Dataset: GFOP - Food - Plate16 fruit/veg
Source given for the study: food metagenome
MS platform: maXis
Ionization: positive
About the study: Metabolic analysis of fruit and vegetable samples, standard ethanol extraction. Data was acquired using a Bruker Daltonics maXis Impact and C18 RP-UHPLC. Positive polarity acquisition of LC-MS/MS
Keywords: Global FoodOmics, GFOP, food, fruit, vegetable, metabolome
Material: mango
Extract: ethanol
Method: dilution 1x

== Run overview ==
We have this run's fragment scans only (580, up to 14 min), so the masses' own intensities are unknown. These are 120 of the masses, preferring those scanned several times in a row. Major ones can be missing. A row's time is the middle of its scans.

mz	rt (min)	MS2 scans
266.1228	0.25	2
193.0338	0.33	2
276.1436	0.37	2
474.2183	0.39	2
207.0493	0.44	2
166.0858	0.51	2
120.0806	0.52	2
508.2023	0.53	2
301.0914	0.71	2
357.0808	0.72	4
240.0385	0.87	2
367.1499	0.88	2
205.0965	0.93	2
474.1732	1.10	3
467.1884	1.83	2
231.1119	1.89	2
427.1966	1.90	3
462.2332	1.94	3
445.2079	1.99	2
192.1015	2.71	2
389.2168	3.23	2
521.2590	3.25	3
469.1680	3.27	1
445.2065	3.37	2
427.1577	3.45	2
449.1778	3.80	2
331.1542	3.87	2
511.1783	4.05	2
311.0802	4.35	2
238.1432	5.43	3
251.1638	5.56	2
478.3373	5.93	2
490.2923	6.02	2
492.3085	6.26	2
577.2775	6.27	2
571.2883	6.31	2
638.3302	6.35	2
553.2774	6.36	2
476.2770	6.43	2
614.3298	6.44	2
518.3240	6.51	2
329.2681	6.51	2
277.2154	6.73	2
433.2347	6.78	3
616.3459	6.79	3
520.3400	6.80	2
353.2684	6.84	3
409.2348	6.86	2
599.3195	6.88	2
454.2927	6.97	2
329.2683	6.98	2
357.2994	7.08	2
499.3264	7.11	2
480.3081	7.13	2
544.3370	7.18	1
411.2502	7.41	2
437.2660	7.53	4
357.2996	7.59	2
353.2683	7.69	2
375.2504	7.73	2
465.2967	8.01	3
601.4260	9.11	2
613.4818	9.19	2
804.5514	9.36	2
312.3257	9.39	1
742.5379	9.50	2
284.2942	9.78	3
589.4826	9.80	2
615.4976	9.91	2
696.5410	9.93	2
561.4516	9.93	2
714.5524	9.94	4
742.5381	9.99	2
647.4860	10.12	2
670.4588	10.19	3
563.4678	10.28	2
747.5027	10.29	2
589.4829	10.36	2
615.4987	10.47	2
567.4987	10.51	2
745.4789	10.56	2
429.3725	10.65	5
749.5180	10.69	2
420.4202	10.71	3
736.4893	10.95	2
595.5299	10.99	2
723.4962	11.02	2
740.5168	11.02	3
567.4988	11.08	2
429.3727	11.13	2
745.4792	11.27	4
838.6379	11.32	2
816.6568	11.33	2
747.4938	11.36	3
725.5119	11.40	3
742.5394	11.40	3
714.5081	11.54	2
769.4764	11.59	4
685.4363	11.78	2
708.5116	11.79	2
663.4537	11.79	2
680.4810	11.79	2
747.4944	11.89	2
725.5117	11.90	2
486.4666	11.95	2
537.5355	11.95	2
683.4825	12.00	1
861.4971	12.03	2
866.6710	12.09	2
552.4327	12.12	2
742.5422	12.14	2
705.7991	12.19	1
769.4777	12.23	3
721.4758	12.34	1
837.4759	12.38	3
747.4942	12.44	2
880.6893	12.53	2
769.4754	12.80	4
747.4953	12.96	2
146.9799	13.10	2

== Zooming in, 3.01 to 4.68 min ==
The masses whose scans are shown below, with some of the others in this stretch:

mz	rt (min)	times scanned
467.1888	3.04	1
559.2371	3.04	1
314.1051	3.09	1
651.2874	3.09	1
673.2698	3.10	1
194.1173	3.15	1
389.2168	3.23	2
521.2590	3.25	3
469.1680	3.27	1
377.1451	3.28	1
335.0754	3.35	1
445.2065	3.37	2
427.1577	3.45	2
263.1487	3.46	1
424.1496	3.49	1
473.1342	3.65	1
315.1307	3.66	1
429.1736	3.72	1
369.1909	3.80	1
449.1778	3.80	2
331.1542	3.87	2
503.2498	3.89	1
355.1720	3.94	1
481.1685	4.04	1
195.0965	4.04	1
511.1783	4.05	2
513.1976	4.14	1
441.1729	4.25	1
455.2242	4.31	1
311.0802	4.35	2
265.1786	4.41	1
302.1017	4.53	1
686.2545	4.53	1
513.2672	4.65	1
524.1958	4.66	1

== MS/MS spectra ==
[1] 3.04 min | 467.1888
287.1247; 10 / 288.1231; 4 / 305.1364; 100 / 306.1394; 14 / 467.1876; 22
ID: Likely formula C21H32O10 ([M+Na]+, ion C21H32NaO10+).
Peak assignments:
- m/z 467.1876 C21H32NaO10+ precursor
- m/z 305.1364 C15H22NaO5+ (loss of C6H10O5)
- m/z 287.1247 C15H20NaO4+ (loss of C6H12O6)

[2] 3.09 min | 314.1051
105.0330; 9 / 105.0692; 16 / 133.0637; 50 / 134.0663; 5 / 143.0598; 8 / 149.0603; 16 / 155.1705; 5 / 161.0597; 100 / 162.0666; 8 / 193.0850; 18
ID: The ion is C14H20NO5S+.
Peak assignments:
- m/z 193.0850 C11H13O3+ (loss of C3H7NO2S)
- m/z 161.0597 C10H9O2+ (loss of C4H11NO3S)
- m/z 149.0603 C9H9O2+ (loss of C5H11NO3S)
- m/z 133.0637 C9H9O+ (loss of C5H11NO4S)
- m/z 105.0692 C8H9+
- m/z 105.0330 C7H5O+

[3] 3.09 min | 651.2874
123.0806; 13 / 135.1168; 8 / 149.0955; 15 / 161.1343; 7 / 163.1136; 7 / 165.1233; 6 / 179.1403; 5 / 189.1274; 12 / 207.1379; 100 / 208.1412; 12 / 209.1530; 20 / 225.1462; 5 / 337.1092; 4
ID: Tentative composition C29H47O16+.
Peak assignments:
- m/z 209.1530 C13H21O2+
- m/z 207.1379 C13H19O2+
- m/z 189.1274 C13H17O+
- m/z 149.0955 C10H13O+
- m/z 135.1168 C10H15+
- m/z 123.0806 C8H11O+

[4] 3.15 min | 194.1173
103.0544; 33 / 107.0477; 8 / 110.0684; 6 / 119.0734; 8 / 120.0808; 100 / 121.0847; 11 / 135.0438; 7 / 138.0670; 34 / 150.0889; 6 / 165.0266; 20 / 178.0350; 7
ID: [M+H]+ of C11H15NO2; best candidate, uncertain: Ethyl L-phenylalanate, CCOC(=O)C(N)Cc1ccccc1.
Peak assignments:
- m/z 138.0670 C8H10O2+•
- m/z 135.0438 C8H7O2+ (loss of C3H9N)
- m/z 120.0808 C8H10N+ (loss of C3H6O2)
- m/z 103.0544 C8H7+ (loss of C3H9NO2)
Chance of each structure for C11H15NO2 [M+H]+:
- Ethyl L-phenylalanate, CCOC(=O)C(N)Cc1ccccc1, p=0.60
- not listed, p=0.40

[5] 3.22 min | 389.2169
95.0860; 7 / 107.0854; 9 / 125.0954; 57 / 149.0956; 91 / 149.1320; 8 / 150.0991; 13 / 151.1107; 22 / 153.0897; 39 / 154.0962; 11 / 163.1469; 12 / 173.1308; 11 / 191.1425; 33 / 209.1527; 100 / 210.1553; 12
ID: Likely formula C19H32O8 ([M+H]+, ion C19H33O8+).
Peak assignments:
- m/z 209.1527 C13H21O2+ (loss of C6H12O6)
- m/z 191.1425 C13H19O+ (loss of C6H14O7)
- m/z 163.1469 C12H19+
- m/z 151.1107 C10H15O+
- m/z 149.1320 C11H17+
- m/z 149.0956 C10H13O+
- m/z 125.0954 C8H13O+
- m/z 107.0854 C8H11+
- m/z 95.0860 C7H11+

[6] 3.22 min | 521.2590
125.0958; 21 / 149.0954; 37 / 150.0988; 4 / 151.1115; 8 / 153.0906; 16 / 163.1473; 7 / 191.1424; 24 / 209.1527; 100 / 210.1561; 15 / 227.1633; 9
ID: The ion is C24H41O12+.
Peak assignments:
- m/z 227.1633 C13H23O3+
- m/z 209.1527 C13H21O2+
- m/z 191.1424 C13H19O+
- m/z 163.1473 C12H19+
- m/z 153.0906 C9H13O2+
- m/z 151.1115 C10H15O+
- m/z 149.0954 C10H13O+
- m/z 125.0958 C8H13O+

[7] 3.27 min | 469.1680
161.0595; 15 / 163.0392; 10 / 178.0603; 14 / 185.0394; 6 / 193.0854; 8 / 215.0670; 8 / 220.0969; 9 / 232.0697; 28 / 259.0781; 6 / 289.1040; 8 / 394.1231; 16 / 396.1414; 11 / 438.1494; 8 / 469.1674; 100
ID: Tentative composition C20H30NaO11+.
Peak assignments:
- m/z 469.1674 C20H30NaO11+ precursor
- m/z 438.1494 C19H27NaO10+•
- m/z 396.1414 C19H24O9+•
- m/z 394.1231 C17H23NaO9+•
- m/z 289.1040 C14H18NaO5+ (loss of C6H12O6)
- m/z 259.0781 C9H16NaO7+
- m/z 232.0697 C11H13NaO4+•
- m/z 215.0670 C11H12NaO3+
- m/z 193.0854 C11H13O3+
- m/z 163.0392 C9H7O3+
- m/z 161.0595 C10H9O2+

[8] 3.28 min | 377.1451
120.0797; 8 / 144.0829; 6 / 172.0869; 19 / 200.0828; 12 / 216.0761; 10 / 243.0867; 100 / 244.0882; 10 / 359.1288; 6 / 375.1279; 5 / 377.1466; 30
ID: Tentative: Riboflavin (C17H20N4O6, [M+H]+), Cc1cc2nc3c(=O)[nH]c(=O)nc-3n(CC(O)C(O)C(O)CO)c2cc1C, or a close isomer.
Peak assignments:
- m/z 377.1466 C17H21N4O6+ precursor
- m/z 216.0761 C11H10N3O2+ (loss of C6H11NO4)
- m/z 200.0828 C13H12O2+•
- m/z 172.0869 C10H10N3+

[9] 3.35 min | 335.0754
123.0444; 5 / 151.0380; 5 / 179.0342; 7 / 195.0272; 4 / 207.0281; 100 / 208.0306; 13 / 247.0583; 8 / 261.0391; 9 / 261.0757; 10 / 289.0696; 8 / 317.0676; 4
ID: The ion is C16H15O8+.
Peak assignments:
- m/z 289.0696 C15H13O6+ (loss of CH2O2)
- m/z 261.0757 C14H13O5+ (loss of C2H2O3)
- m/z 261.0391 C13H9O6+ (loss of C3H6O2)
- m/z 207.0281 C10H7O5+ (loss of C6H8O3)
- m/z 179.0342 C9H7O4+ (loss of C7H8O4)
- m/z 151.0380 C8H7O3+ (loss of C8H8O5)
- m/z 123.0444 C7H7O2+

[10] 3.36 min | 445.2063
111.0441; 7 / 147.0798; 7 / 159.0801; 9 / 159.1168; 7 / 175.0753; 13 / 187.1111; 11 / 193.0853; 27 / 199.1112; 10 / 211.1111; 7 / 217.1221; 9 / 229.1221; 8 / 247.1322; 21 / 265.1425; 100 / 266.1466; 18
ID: [M+H]+ of C21H32O10; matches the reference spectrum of CC(C=CC1(O)C2(C)COC1(C)CC(OC1OC(CO)C(O)C(O)C1O)C2)=CC(=O)O. No standard was run, so an isomer is possible.
Peak assignments:
- m/z 265.1425 C15H21O4+ (loss of C6H12O6)
- m/z 247.1322 C15H19O3+ (loss of C6H14O7)
- m/z 229.1221 C15H17O2+
- m/z 217.1221 C14H17O2+
- m/z 211.1111 C15H15O+
- m/z 199.1112 C14H15O+
- m/z 193.0853 C11H13O3+
- m/z 187.1111 C13H15O+
- m/z 175.0753 C11H11O2+
- m/z 159.1168 C12H15+
- m/z 159.0801 C11H11O+
- m/z 147.0798 C10H11O+
- m/z 111.0441 C6H7O2+

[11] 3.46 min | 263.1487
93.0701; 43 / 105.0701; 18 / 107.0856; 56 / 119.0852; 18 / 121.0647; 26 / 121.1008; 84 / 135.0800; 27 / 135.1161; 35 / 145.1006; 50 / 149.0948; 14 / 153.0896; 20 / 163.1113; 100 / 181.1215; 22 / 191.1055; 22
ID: Formula candidates: C12H23O6+, score 0.77. If right, neutral C12H22O6, [M+H]+. Assuming C12H23O6+: fragment formulas: 191.1055 C12H15O2+, 181.1215 C11H17O2+, 163.1113 C11H15O+, 145.1006 C11H13+, 135.1161 C10H15+, 135.0800 C9H11O+, 121.1008 C9H13+, 121.0647 C8H9O+, 119.0852 C9H11+, 107.0856 C8H11+, 105.0701 C8H9+, 93.0701 C7H9+.

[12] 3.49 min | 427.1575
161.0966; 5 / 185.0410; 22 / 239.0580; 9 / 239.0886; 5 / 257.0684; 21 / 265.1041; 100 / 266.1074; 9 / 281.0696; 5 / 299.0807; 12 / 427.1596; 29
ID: Likely formula C18H28O10 ([M+Na]+, ion C18H28NaO10+).
Peak assignments:
- m/z 427.1596 C18H28NaO10+ precursor
- m/z 265.1041 C12H18NaO5+ (loss of C6H10O5)
- m/z 239.0886 C10H16NaO5+ (loss of C8H12O5)
- m/z 185.0410 C6H10NaO5+
- m/z 161.0966 C11H13O+

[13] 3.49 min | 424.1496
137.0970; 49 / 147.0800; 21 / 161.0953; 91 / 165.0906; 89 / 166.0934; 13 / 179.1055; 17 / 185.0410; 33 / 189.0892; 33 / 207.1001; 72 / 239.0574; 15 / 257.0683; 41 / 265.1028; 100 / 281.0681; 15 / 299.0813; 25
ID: No confident match or formula.

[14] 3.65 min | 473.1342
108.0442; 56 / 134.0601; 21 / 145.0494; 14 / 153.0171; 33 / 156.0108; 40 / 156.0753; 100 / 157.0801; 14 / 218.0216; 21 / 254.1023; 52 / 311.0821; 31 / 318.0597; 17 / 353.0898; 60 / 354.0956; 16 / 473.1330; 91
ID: Likely formula C18H24N4O9S ([M+H]+, ion C18H25N4O9S+). Class: Benzene and substituted derivatives.
Peak assignments:
- m/z 473.1330 C18H25N4O9S+ precursor
- m/z 254.1023 C12H16NO5+
- m/z 156.0108 C6H6NO2S+
- m/z 145.0494 C6H9O4+
- m/z 134.0601 C8H8NO+
- m/z 108.0442 C6H6NO+
Chance of each structure for C18H24N4O9S [M+H]+:
- COc1cc(NS(=O)(=O)c2ccc(NC3OC(CO)C(O)C(O)C3O)cc2)nc(OC)n1 (in silico), p=0.18
- not listed, p=0.82

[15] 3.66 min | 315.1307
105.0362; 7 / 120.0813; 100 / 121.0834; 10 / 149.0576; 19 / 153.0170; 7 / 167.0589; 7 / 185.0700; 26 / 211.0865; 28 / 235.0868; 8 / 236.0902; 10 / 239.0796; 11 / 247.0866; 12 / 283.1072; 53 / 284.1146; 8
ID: Reads as metal adduct ion.

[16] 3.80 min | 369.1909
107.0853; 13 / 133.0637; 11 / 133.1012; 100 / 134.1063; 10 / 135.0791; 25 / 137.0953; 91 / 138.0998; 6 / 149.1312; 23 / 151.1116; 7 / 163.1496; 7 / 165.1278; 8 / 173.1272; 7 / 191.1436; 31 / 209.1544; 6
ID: Likely formula C19H28O7 ([M+H]+, ion C19H29O7+).
Peak assignments:
- m/z 209.1544 C13H21O2+ (loss of C6H8O5)
- m/z 191.1436 C13H19O+ (loss of C6H10O6)
- m/z 165.1278 C11H17O+
- m/z 151.1116 C10H15O+
- m/z 137.0953 C9H13O+
- m/z 133.1012 C10H13+
- m/z 133.0637 C9H9O+
- m/z 107.0853 C8H11+
Chance of each structure for C19H28O7 [M+H]+:
- CC1=CC(=O)CC(C)(C)C1C=CC(C)OC1OC(CO)C(O)C(O)C1=O (in silico), p=0.14
- not listed, p=0.86

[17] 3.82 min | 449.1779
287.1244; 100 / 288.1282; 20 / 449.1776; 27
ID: Likely formula C21H30O9 ([M+Na]+, ion C21H30NaO9+).
Peak assignments:
- m/z 449.1776 C21H30NaO9+ precursor
- m/z 287.1244 C15H20NaO4+ (loss of C6H10O5)

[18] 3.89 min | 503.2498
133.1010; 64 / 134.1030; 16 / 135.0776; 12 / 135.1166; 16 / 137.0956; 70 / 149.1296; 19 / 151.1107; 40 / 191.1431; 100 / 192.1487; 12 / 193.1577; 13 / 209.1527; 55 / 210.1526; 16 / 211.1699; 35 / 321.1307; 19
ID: Likely formula C24H38O11 ([M+H]+, ion C24H39O11+).
Peak assignments:
- m/z 211.1699 C13H23O2+
- m/z 209.1527 C13H21O2+
- m/z 193.1577 C13H21O+
- m/z 191.1431 C13H19O+
- m/z 151.1107 C10H15O+
- m/z 137.0956 C9H13O+
- m/z 135.1166 C10H15+
- m/z 133.1010 C10H13+

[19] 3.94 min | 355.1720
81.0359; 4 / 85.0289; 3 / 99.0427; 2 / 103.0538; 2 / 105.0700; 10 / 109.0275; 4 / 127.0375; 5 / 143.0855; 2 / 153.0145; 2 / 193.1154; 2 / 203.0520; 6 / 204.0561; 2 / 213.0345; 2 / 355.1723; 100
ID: Tentative composition C16H28NaO7+.
Peak assignments:
- m/z 355.1723 C16H28NaO7+ precursor
- m/z 203.0520 C6H12NaO6+ (loss of C10H16O)
- m/z 143.0855 C11H11+
- m/z 109.0275 C6H5O2+
- m/z 105.0700 C8H9+
- m/z 103.0538 C8H7+
- m/z 85.0289 C4H5O2+

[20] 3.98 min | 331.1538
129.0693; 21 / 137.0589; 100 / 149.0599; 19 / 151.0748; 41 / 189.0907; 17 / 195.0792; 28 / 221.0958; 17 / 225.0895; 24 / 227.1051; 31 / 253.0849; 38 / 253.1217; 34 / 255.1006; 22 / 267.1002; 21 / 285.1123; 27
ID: The ion is C19H23O5+.
Peak assignments:
- m/z 285.1123 C17H17O4+ (loss of C2H6O)
- m/z 267.1002 C17H15O3+
- m/z 255.1006 C16H15O3+ (loss of C3H8O2)
- m/z 253.1217 C17H17O2+ (loss of C2H6O3)
- m/z 253.0849 C16H13O3+
- m/z 227.1051 C15H15O2+ (loss of C4H8O3)
- m/z 225.0895 C15H13O2+ (loss of C4H10O3)
- m/z 221.0958 C16H13O+
- m/z 195.0792 C14H11O+ (loss of C5H12O4)
- m/z 189.0907 C12H13O2+ (loss of C7H10O3)
- m/z 151.0748 C9H11O2+ (loss of C10H12O3)
- m/z 149.0599 C9H9O2+ (loss of C10H14O3)
- m/z 137.0589 C8H9O2+ (loss of C11H14O3)
- m/z 129.0693 C10H9+

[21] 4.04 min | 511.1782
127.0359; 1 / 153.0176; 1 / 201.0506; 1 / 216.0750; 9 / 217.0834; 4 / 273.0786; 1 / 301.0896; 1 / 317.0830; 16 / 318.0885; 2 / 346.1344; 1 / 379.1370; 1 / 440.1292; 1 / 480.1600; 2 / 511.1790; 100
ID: Likely formula C22H32O12 ([M+Na]+, ion C22H32NaO12+).
Peak assignments:
- m/z 511.1790 C22H32NaO12+ precursor
- m/z 480.1600 C21H29NaO11+•
- m/z 379.1370 C17H24NaO8+ (loss of C5H8O4)
- m/z 317.0830 C11H18NaO9+ (loss of C11H14O3)
- m/z 301.0896 C11H18NaO8+
- m/z 217.0834 C11H14NaO3+
- m/z 216.0750 C11H13NaO3+•
- m/z 153.0176 C7H5O4+
- m/z 127.0359 C4H8NaO3+
Chance of each structure for C22H32O12 [M+Na]+:
- C=CCc1cc(OC)c(OC2OC(COC3OCC(O)(CO)C3O)C(O)C(O)C2O)c(OC)c1 (in silico), p=0.06
- CC=Cc1cc(OC)c(OC2OC(COC3OCC(O)C(O)C3O)C(O)C(O)C2O)c(OC)c1, p=0.04
- not listed, p=0.90

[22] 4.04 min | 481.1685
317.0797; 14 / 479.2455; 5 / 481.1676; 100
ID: Tentative composition C21H30NaO11+. Another ion of the same compound would help confirm this.

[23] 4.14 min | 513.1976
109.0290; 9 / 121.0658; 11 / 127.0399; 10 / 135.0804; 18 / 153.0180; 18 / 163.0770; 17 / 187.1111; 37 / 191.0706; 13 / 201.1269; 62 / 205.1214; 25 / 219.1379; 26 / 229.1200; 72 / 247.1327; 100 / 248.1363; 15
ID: Likely formula C24H32O12 ([M+H]+, ion C24H33O12+).
Peak assignments:
- m/z 247.1327 C15H19O3+
- m/z 219.1379 C14H19O2+
- m/z 205.1214 C13H17O2+
- m/z 201.1269 C14H17O+
- m/z 191.0706 C11H11O3+
- m/z 187.1111 C13H15O+
- m/z 153.0180 C7H5O4+
- m/z 135.0804 C9H11O+
- m/z 109.0290 C6H5O2+

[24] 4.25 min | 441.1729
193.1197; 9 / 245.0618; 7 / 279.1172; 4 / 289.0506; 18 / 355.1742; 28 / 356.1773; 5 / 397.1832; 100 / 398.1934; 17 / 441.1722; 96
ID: Likely formula C19H30O10 ([M+Na]+, ion C19H30NaO10+).
Peak assignments:
- m/z 441.1722 C19H30NaO10+ precursor
- m/z 397.1832 C18H30NaO8+ (loss of CO2)
- m/z 355.1742 C18H27O7+ (loss of CH3NaO3)
- m/z 245.0618 C8H14NaO7+ (loss of C11H16O3)
- m/z 193.1197 C10H18NaO2+

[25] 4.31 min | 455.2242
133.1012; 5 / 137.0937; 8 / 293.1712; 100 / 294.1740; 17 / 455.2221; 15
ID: Likely formula C21H36O9 ([M+Na]+, ion C21H36NaO9+).
Peak assignments:
- m/z 455.2221 C21H36NaO9+ precursor
- m/z 293.1712 C15H26NaO4+ (loss of C6H10O5)
- m/z 137.0937 C7H14NaO+
- m/z 133.1012 C10H13+

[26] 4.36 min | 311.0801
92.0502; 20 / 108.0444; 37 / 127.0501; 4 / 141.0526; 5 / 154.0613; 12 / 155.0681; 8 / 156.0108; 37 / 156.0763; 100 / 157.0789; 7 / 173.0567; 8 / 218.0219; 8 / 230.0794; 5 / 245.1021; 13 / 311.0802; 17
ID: Likely Sulfadimethoxine, COc1cc(NS(=O)(=O)c2ccc(N)cc2)nc(OC)n1 (C12H14N4O4S, [M+H]+).
Peak assignments:
- m/z 311.0802 C12H15N4O4S+ precursor
- m/z 245.1021 C12H13N4O2+ (loss of H2O2S)
- m/z 218.0219 C6H8N3O4S+ (loss of C6H7N)
- m/z 156.0763 C6H10N3O2+ (loss of C6H5NO2S)
- m/z 156.0108 C6H6NO2S+ (loss of C6H9N3O2)
- m/z 154.0613 C6H8N3O2+ (loss of C6H7NO2S)
- m/z 127.0501 C5H7N2O2+ (loss of C7H8N2O2S)
- m/z 108.0444 C6H6NO+
- m/z 92.0502 C6H6N+
Chance of each structure for C12H14N4O4S [M+H]+:
- Sulfadimethoxine, COc1cc(NS(=O)(=O)c2ccc(N)cc2)nc(OC)n1, p=0.79
- sulphamoprine, COc1cc(OC)nc(NS(=O)(=O)c2ccc(N)cc2)n1, p=0.09
- Sulfadoxine, COc1ncnc(NS(=O)(=O)c2ccc(N)cc2)c1OC, p=0.05
- not listed, p=0.07

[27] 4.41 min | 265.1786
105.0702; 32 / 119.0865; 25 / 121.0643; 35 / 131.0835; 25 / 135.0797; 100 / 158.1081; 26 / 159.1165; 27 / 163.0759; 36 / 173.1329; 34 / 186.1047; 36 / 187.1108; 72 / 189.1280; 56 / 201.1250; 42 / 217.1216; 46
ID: By mass alone: 173.1329 C13H17+, 159.1165 C12H15+, 105.0702 C8H9+. Formula candidates: C16H25O3+, score 0.26. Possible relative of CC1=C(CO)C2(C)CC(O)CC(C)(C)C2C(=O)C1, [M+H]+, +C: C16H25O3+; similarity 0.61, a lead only.

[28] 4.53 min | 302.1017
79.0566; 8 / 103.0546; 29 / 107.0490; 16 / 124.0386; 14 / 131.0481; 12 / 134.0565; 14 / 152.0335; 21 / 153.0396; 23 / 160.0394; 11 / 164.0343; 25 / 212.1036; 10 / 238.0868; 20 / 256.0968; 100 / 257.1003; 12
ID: Likely formula C16H15NO5 ([M+H]+, ion C16H16NO5+).
Peak assignments:
- m/z 256.0968 C15H14NO3+ (loss of CH2O2)
- m/z 238.0868 C15H12NO2+ (loss of CH2O2 + H2O)
- m/z 164.0343 C8H6NO3+ (loss of C8H10O2)
- m/z 160.0394 C9H6NO2+ (loss of C7H10O3)
- m/z 152.0335 C7H6NO3+ (loss of C9H10O2)
- m/z 131.0481 C9H7O+ (loss of C7H9NO4)
- m/z 124.0386 C6H6NO2+ (loss of C10H10O3)
- m/z 107.0490 C7H7O+ (loss of C9H9NO4)
- m/z 103.0546 C8H7+ (loss of C8H9NO5)
Chance of each structure for C16H15NO5 [M+H]+:
- O=C(O)c1ccc(O)c(NC(Cc2ccccc2)C(=O)O)c1, p=0.14
- not listed, p=0.86

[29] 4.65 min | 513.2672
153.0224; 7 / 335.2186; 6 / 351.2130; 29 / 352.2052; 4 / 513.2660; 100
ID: Tentative composition C24H42NaO10+.
Peak assignments:
- m/z 513.2660 C24H42NaO10+ precursor
- m/z 351.2130 C18H32NaO5+ (loss of C6H10O5)
- m/z 335.2186 C18H32NaO4+ (loss of C6H10O6)
Chance of each structure for C24H42O10 [M+Na]+:
- Gliomasolide B, CCCCCC1CCCCCC(OC2OC(CO)C(O)C(O)C2O)CC(O)C(O)C=CC(=O)O1, p=0.16
- not listed, p=0.84

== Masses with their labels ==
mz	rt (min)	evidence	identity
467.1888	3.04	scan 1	probably C21H32O10 [M+Na]+
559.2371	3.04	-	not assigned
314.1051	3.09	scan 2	C14H20NO5S+
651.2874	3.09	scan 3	tentatively C29H47O16+
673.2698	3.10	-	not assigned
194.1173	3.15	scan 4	tentatively Ethyl L-phenylalanate, C11H15NO2 [M+H]+
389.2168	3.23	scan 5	probably C19H32O8 [M+H]+
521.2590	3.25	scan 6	C24H41O12+
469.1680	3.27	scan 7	tentatively C20H30NaO11+
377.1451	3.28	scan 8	tentatively Riboflavin or an isomer, C17H20N4O6 [M+H]+
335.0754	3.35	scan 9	C16H15O8+
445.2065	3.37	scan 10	putatively CC(C=CC1(O)C2(C)COC1(C)CC(OC1OC(CO)C(O)C(O)C1O)C2)=CC(=O)O or an isomer, C21H32O10 [M+H]+
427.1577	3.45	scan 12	probably C18H28O10 [M+Na]+
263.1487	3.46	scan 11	not assigned
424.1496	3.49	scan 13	not assigned
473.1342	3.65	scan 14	probably C18H24N4O9S [M+H]+
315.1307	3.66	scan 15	probably a metal adduct ion
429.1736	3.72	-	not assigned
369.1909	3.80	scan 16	probably C19H28O7 [M+H]+
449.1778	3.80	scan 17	probably C21H30O9 [M+Na]+
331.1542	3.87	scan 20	C19H23O5+
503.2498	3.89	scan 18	probably C24H38O11 [M+H]+
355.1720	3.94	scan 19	tentatively C16H28NaO7+
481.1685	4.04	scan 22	tentatively C21H30NaO11+
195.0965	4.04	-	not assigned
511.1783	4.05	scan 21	probably C22H32O12 [M+Na]+
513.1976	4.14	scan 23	probably C24H32O12 [M+H]+
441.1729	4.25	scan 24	probably C19H30O10 [M+Na]+
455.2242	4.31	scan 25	probably C21H36O9 [M+Na]+
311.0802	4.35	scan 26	likely Sulfadimethoxine, C12H14N4O4S [M+H]+, often an added standard
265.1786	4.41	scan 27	not assigned
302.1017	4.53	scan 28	probably C16H15NO5 [M+H]+
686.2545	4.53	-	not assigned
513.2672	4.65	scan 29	tentatively C24H42NaO10+
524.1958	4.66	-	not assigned